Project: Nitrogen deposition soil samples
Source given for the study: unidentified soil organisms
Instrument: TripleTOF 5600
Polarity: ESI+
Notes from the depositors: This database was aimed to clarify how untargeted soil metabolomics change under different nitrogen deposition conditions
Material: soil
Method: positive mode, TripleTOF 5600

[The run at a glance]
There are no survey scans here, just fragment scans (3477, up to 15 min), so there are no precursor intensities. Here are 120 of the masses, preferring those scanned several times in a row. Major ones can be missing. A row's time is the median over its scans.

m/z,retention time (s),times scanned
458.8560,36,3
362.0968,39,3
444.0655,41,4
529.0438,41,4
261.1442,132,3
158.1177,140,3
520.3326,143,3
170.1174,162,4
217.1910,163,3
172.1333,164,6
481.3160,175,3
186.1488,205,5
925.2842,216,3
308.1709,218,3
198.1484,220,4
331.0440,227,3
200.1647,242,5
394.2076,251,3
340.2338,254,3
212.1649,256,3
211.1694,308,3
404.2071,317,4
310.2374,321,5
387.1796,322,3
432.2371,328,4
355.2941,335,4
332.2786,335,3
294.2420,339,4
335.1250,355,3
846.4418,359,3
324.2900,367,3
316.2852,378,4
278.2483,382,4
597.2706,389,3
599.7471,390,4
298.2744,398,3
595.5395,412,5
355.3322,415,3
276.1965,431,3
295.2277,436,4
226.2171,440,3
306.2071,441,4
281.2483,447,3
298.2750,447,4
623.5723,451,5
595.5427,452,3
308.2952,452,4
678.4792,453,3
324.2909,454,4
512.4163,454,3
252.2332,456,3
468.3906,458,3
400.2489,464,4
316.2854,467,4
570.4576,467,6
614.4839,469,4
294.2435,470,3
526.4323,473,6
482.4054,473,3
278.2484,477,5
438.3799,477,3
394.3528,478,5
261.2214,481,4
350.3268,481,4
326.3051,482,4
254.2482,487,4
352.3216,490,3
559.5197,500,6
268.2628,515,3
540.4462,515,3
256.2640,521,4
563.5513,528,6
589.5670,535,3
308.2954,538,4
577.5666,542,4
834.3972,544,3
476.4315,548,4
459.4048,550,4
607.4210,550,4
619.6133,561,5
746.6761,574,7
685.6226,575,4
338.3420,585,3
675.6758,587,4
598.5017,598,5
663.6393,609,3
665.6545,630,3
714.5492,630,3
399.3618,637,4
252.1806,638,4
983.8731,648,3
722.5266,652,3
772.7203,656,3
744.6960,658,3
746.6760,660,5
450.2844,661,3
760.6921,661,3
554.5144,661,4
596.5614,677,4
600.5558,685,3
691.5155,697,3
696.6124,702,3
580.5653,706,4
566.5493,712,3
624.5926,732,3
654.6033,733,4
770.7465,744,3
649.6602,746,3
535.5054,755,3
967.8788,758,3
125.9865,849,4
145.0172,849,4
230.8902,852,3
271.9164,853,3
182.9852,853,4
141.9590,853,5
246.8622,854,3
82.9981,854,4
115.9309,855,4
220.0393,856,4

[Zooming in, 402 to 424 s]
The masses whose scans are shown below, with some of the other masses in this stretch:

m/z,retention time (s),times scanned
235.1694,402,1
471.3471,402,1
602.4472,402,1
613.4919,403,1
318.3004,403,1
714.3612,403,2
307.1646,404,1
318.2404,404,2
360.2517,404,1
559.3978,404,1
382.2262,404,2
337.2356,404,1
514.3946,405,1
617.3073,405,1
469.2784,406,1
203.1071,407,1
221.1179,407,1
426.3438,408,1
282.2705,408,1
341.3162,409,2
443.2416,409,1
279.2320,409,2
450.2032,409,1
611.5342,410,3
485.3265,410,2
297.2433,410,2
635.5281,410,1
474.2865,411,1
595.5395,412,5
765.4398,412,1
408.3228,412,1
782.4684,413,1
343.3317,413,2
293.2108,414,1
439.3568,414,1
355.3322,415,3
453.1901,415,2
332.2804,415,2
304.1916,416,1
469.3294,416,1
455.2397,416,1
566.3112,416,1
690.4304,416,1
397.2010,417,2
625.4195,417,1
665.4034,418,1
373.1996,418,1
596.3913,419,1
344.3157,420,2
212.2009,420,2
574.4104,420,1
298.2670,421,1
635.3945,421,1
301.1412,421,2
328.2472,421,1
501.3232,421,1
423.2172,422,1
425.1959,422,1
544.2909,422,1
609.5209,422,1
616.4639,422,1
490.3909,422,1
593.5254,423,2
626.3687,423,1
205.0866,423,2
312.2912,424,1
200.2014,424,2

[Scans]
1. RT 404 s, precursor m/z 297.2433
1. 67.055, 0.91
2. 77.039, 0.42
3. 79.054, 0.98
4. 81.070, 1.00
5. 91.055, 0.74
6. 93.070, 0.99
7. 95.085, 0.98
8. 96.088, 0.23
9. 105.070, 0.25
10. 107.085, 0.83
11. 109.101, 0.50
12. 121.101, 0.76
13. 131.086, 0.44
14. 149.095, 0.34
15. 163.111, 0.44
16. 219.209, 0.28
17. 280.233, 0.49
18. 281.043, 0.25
Ion formula C18H33O3+; adduct and structure open.

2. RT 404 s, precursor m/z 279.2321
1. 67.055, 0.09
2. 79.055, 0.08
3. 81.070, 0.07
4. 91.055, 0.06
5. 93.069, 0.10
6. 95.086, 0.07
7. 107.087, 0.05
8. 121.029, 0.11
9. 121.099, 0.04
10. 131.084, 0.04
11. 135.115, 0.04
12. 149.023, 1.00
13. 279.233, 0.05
Ion formula C18H31O2+; adduct and structure open. Some main peaks are unassigned, so the spectrum may be mixed.

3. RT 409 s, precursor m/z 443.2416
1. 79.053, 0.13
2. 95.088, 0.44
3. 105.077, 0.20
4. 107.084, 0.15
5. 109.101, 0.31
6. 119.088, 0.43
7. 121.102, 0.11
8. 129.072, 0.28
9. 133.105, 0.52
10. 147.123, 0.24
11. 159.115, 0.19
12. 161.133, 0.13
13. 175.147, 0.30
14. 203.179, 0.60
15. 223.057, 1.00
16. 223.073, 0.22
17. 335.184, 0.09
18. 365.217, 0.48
[M+H]+ of C26H34O6; best candidate, uncertain: COc1cc2ccc(=O)oc2c(OC)c1OCC1C(C)=CCC2C(C)(C)C(O)CCC12C.

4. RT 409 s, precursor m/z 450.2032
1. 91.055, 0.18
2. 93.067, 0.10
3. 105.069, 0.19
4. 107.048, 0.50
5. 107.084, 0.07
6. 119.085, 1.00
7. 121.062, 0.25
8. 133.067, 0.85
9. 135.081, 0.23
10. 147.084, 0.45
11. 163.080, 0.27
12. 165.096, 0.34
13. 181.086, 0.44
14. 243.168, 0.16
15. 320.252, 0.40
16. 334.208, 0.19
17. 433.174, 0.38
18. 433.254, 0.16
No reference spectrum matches. No confident formula. Neutral losses: NH3 to 433.174. Low-mass fragments fit 91.055 C7H7+. Commonly read as 91.055 (benzyl or tropylium), though other structures fit.

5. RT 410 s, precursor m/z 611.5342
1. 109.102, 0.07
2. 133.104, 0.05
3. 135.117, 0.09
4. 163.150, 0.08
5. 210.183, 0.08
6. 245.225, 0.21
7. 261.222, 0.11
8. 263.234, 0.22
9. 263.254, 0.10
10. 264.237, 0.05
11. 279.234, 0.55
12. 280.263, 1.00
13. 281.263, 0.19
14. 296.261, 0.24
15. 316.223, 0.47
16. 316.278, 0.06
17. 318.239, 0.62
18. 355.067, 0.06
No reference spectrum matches. No confident formula. Low-mass fragments fit 163.150 C12H19+, 135.117 C10H15+, 109.102 C8H13+.

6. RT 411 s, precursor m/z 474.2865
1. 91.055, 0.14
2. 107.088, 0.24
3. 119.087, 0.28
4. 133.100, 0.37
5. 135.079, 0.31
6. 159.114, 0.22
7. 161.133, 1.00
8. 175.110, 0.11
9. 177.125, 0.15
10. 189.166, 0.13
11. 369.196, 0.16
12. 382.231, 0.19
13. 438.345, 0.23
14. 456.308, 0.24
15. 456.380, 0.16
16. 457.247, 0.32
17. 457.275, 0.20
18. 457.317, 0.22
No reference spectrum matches. No confident formula. Low-mass fragments fit 161.133 C12H17+, 91.055 C7H7+.

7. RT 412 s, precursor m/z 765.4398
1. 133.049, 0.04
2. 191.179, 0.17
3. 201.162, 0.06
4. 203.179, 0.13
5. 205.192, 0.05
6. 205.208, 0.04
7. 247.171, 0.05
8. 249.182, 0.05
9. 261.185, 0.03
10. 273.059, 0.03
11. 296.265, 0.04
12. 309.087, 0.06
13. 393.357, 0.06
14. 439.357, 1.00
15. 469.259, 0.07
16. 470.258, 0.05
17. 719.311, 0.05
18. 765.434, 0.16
C41H65O13+; most likely C41H64O13 as [M+H]+. No structure assigned.
Candidates for C41H64O13 [M+H]+, with the chance of each: Momordin Ic, CC1(C)CCC2(C(=O)O)CCC3(C)C(=CCC4C5(C)CCC(OC6OC(C(=O)O)C(O)C(OC7OCC(O)C(O)C7O)C6O)C(C)(C)C5CCC43C)C2C1: 14% | CC1(C)CCC2(C(=O)O)CCC3(C)C(=CCC4C5(C)CCC(OC6OC(C(=O)O)C(O)C(O)C6OC6OCC(O)C(O)C6O)C(C)(C)C5CCC43C)C2C1: 13% | Scoparianoside C, CC1(C)CCC2(C(=O)O)CCC3(C)C(=C2C1)CCC1C2(C)CCC(OC4OC(C(=O)O)C(O)C(OC5OCC(O)C(O)C5O)C4O)C(C)(C)C2CCC13C: 4% | other: 69%

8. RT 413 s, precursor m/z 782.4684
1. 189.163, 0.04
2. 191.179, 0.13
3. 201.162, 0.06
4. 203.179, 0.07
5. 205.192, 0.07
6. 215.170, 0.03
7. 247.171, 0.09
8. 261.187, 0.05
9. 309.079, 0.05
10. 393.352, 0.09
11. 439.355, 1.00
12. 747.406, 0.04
Appears at about the same time as scan 7, and together they fit one molecule, C41H64O13, as [M+H]+ there and [M+NH4]+ here. That would make the ion C41H68NO13+.

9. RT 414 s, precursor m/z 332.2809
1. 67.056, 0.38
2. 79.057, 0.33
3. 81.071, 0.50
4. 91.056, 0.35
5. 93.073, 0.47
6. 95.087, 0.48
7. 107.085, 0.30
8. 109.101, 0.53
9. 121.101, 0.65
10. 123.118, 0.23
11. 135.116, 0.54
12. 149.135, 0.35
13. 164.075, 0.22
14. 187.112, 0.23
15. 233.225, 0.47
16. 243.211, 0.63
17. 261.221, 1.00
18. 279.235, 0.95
C18H38NO4+; most likely C18H34O4 as [M+NH4]+. No structure assigned. This scan alone may not settle the call.

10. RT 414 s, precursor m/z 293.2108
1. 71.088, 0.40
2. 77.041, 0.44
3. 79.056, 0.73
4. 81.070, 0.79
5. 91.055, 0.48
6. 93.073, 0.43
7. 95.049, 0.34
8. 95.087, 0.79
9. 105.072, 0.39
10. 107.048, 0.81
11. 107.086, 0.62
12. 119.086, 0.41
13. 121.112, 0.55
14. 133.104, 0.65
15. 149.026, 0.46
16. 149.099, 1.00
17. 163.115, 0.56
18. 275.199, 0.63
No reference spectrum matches. No confident formula. Neutral losses: H2O to 275.199. Low-mass fragments fit 107.086 C8H11+, 91.055 C7H7+, 81.070 C6H9+. Commonly read as 91.055 (benzyl or tropylium), though other structures fit.

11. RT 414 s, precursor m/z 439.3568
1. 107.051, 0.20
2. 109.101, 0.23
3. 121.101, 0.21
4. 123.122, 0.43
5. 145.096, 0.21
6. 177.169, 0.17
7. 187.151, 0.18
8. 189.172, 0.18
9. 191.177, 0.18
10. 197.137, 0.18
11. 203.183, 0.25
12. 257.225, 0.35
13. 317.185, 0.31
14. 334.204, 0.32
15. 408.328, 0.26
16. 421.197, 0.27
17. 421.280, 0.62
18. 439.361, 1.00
Ion formula C30H47O2+; adduct and structure open.

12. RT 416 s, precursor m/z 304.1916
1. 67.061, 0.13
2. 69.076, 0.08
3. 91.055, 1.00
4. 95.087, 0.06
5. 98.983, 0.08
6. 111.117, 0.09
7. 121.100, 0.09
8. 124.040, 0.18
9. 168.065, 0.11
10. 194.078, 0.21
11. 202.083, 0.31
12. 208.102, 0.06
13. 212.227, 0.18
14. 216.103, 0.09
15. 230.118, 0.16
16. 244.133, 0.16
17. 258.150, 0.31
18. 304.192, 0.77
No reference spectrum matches. No confident formula. Neutral losses: C2H6O to 258.150. Low-mass fragments fit 111.117 C8H15+, 95.087 C7H11+.

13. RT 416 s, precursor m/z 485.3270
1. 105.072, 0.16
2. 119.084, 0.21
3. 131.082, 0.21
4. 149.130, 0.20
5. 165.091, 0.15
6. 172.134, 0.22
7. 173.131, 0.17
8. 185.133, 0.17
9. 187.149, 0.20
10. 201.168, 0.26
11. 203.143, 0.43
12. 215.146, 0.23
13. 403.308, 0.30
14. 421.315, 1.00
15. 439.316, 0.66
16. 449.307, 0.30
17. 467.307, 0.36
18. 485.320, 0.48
Ion formula C30H45O5+; adduct and structure open.

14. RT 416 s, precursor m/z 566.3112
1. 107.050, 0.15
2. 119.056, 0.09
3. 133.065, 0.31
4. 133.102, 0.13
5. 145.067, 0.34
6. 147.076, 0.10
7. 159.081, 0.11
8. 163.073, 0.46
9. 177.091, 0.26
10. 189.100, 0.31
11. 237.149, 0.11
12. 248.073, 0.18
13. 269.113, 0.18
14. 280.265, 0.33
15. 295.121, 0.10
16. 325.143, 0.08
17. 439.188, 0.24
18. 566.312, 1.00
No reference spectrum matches. No confident formula. Low-mass fragments fit 147.076 C5H11N2O3+, 133.102 C10H13+.

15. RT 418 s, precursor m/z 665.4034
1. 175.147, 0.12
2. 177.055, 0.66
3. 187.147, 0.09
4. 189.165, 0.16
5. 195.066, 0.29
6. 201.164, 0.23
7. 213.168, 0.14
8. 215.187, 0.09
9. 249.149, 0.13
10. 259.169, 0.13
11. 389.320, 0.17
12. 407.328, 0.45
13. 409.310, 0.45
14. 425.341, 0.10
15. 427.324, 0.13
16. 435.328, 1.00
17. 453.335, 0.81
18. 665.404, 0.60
C40H57O8+; most likely C40H56O8 as [M+H]+. No structure assigned. Likely class: Prenol lipids.
Candidates for C40H56O8 [M+H]+, with the chance of each: 3-O-trans-Feruloyleuscaphic acid, COc1cc(C=CC(=O)OC2C(O)CC3(C)C(CCC4(C)C3CC=C3C5C(C(=O)O)(CCC(C)C5(C)O)CCC34C)C2(C)C)ccc1O: 8% | COc1cc(C=CC(=O)OCC2(C)C(O)CCC3(C)C2CCC2(C)C3CC=C3C4C(C(=O)O)(CCC(C)C4(C)O)CCC32C)ccc1O: 4% | other: 88%

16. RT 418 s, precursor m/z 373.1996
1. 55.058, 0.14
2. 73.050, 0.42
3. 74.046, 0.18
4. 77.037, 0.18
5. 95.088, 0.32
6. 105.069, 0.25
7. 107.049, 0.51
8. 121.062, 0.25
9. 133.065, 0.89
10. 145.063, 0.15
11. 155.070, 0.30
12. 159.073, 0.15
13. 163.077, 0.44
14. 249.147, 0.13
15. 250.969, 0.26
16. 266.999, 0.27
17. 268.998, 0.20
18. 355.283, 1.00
Tentative composition C22H29O5+.

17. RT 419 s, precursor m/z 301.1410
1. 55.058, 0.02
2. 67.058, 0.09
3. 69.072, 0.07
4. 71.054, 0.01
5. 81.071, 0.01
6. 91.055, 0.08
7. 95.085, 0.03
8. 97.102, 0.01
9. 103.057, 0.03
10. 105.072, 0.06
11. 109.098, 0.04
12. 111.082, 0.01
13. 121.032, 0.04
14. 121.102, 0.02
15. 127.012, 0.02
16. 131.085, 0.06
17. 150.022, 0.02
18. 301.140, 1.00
Tentative composition C16H22NaO4+.

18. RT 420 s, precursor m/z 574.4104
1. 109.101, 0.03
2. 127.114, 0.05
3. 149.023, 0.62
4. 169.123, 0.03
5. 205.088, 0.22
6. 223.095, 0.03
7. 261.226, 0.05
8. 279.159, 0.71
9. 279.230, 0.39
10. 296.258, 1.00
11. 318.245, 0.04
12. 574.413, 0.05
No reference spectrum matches. Tentative formulas, best first: C34H56NO6+ 0.67.

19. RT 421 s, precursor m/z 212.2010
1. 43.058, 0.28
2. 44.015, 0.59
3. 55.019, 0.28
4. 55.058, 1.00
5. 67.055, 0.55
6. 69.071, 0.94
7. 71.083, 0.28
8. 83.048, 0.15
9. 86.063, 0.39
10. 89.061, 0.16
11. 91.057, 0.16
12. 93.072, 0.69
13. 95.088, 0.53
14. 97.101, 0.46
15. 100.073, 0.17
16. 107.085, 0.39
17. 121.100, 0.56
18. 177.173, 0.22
Ion formula C13H26NO+; adduct and structure open. This scan alone may not settle the call. Some main peaks are unassigned, so the spectrum may be mixed.

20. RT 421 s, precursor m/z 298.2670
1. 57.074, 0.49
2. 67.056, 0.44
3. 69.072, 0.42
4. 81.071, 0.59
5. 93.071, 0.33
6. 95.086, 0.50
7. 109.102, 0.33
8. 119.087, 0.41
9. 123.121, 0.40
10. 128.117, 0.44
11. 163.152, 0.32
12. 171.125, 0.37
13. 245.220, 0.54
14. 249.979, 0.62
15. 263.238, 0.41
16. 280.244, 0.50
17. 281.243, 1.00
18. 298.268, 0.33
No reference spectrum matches. No confident formula. Neutral losses: NH3 to 281.243. Low-mass fragments fit 93.071 C7H9+, 81.071 C6H9+.

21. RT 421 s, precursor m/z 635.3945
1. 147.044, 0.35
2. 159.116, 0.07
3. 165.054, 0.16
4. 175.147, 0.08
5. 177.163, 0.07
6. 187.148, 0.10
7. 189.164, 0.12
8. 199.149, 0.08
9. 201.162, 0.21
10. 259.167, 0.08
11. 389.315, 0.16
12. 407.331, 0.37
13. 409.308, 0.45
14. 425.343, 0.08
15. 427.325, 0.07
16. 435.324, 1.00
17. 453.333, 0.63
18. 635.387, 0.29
C39H55O7+; most likely C39H54O7 as [M+H]+. No structure assigned. Likely class: Prenol lipids.

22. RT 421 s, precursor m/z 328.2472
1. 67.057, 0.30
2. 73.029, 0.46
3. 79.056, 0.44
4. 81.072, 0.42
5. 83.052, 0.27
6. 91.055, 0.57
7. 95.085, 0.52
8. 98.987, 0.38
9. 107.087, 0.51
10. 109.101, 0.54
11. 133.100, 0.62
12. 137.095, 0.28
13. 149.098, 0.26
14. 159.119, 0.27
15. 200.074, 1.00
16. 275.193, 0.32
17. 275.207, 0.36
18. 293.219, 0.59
Tentative composition C18H34NO4+.

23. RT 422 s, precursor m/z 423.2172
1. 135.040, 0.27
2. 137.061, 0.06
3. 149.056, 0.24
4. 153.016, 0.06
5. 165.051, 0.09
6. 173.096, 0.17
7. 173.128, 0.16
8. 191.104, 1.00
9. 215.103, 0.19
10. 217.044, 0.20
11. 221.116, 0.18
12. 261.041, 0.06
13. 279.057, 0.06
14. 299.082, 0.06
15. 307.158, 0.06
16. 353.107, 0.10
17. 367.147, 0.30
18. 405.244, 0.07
Tentative composition C26H31O5+. Some main peaks are unassigned, so the spectrum may be mixed.

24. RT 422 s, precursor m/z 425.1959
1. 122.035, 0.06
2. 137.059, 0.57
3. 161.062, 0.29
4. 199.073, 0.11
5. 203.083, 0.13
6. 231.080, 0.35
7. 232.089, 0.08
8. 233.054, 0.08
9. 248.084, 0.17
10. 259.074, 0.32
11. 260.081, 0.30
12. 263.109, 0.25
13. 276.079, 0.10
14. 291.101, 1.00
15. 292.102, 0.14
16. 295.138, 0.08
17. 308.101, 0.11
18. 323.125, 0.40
C25H29O6+; most likely C25H28O6 as [M+H]+. No structure assigned. Likely class: 2-arylbenzofuran flavonoids.
Candidates for C25H30O7 [M+H-H2O]+, with the chance of each: COc1cc(C2Oc3c(OC)cc(C=CCO)cc3C2COC(=O)CC(C)C)ccc1O (in silico): 11% | other: 89%

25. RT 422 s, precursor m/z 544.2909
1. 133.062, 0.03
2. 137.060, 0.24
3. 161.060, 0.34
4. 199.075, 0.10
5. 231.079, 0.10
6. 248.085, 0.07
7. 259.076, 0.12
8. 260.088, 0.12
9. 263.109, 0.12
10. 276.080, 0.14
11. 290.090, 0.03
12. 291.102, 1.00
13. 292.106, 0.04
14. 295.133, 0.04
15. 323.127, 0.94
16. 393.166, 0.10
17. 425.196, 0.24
C30H42NO8+; most likely C30H38O8 as [M+NH4]+. No structure assigned. Likely class: 2-arylbenzofuran flavonoids.
Candidates for C30H38O8 [M+NH4]+, with the chance of each: COc1cc(C2Oc3c(OC)cc(C=CCOC(=O)CC(C)C)cc3C2COC(=O)CC(C)C)ccc1O: 49% | other: 51%

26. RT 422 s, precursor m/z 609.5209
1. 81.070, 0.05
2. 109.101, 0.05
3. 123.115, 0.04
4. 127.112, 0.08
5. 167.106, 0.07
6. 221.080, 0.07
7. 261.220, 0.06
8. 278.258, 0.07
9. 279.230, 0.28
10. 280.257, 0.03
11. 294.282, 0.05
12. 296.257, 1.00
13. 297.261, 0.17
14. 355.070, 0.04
Tentative composition C36H69N2O5+. This ion alone may not settle the call.

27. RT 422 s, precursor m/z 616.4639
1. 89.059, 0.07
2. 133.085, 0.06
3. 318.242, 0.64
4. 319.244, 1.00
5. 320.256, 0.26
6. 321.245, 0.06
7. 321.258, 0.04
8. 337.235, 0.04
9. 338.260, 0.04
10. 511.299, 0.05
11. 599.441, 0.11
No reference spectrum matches. Tentative formulas, best first: C36H62N3O5+ 0.20. Neutral losses: NH3 to 599.441. Low-mass fragments fit 89.059 C4H9O2+.

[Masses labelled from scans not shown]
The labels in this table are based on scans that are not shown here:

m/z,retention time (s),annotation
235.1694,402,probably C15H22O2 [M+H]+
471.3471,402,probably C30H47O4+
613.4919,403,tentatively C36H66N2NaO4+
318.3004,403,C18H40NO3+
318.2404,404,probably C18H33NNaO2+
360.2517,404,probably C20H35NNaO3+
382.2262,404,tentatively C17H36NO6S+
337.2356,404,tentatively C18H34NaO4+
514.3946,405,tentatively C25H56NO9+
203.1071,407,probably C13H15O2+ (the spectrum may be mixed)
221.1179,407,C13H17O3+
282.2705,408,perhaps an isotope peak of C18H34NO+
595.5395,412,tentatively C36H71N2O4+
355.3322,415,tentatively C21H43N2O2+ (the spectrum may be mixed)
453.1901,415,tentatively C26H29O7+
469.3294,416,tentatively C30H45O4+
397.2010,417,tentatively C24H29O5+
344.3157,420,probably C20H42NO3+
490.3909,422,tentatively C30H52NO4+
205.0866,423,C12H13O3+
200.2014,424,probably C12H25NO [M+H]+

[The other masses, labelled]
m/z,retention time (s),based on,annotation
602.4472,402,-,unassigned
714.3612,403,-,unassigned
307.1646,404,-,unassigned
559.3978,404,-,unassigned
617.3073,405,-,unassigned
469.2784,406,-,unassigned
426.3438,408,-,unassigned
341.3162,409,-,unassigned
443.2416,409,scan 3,"tentatively COc1cc2ccc(=O)oc2c(OC)c1OCC1C(C)=CCC2C(C)(C)C(O)CCC12C, C26H34O6 [M+H]+"
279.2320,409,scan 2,probably C18H31O2+ (the spectrum may be mixed)
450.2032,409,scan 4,unassigned
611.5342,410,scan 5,unassigned
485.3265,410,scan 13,probably C30H45O5+
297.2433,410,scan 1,C18H33O3+
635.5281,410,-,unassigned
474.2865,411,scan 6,unassigned
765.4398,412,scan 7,probably C41H64O13 [M+H]+
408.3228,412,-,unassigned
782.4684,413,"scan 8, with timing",probably [M+NH4]+ of the molecule that gives 765.4398 (C41H64O13)
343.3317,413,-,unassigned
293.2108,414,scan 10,unassigned
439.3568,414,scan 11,probably C30H47O2+
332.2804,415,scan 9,probably C18H34O4 [M+NH4]+
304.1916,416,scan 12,unassigned
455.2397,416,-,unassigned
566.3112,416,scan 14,unassigned
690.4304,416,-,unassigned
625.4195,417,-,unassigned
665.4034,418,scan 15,probably C40H56O8 [M+H]+
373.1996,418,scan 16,tentatively C22H29O5+
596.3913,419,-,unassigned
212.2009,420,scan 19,probably C13H26NO+ (the spectrum may be mixed)
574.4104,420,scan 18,unassigned
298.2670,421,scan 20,unassigned
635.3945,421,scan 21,probably C39H54O7 [M+H]+
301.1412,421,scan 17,tentatively C16H22NaO4+
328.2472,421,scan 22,tentatively C18H34NO4+
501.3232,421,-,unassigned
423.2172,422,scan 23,tentatively C26H31O5+ (the spectrum may be mixed)
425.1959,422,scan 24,probably C25H28O6 [M+H]+
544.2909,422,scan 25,probably C30H38O8 [M+NH4]+
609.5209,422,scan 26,tentatively C36H69N2O5+
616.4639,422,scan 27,unassigned
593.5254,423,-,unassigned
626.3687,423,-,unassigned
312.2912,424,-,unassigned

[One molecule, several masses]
- At 412 s, 2 masses probably come from one molecule, C41H64O13: 765.4398 [M+H]+ and 782.4684 [M+NH4]+.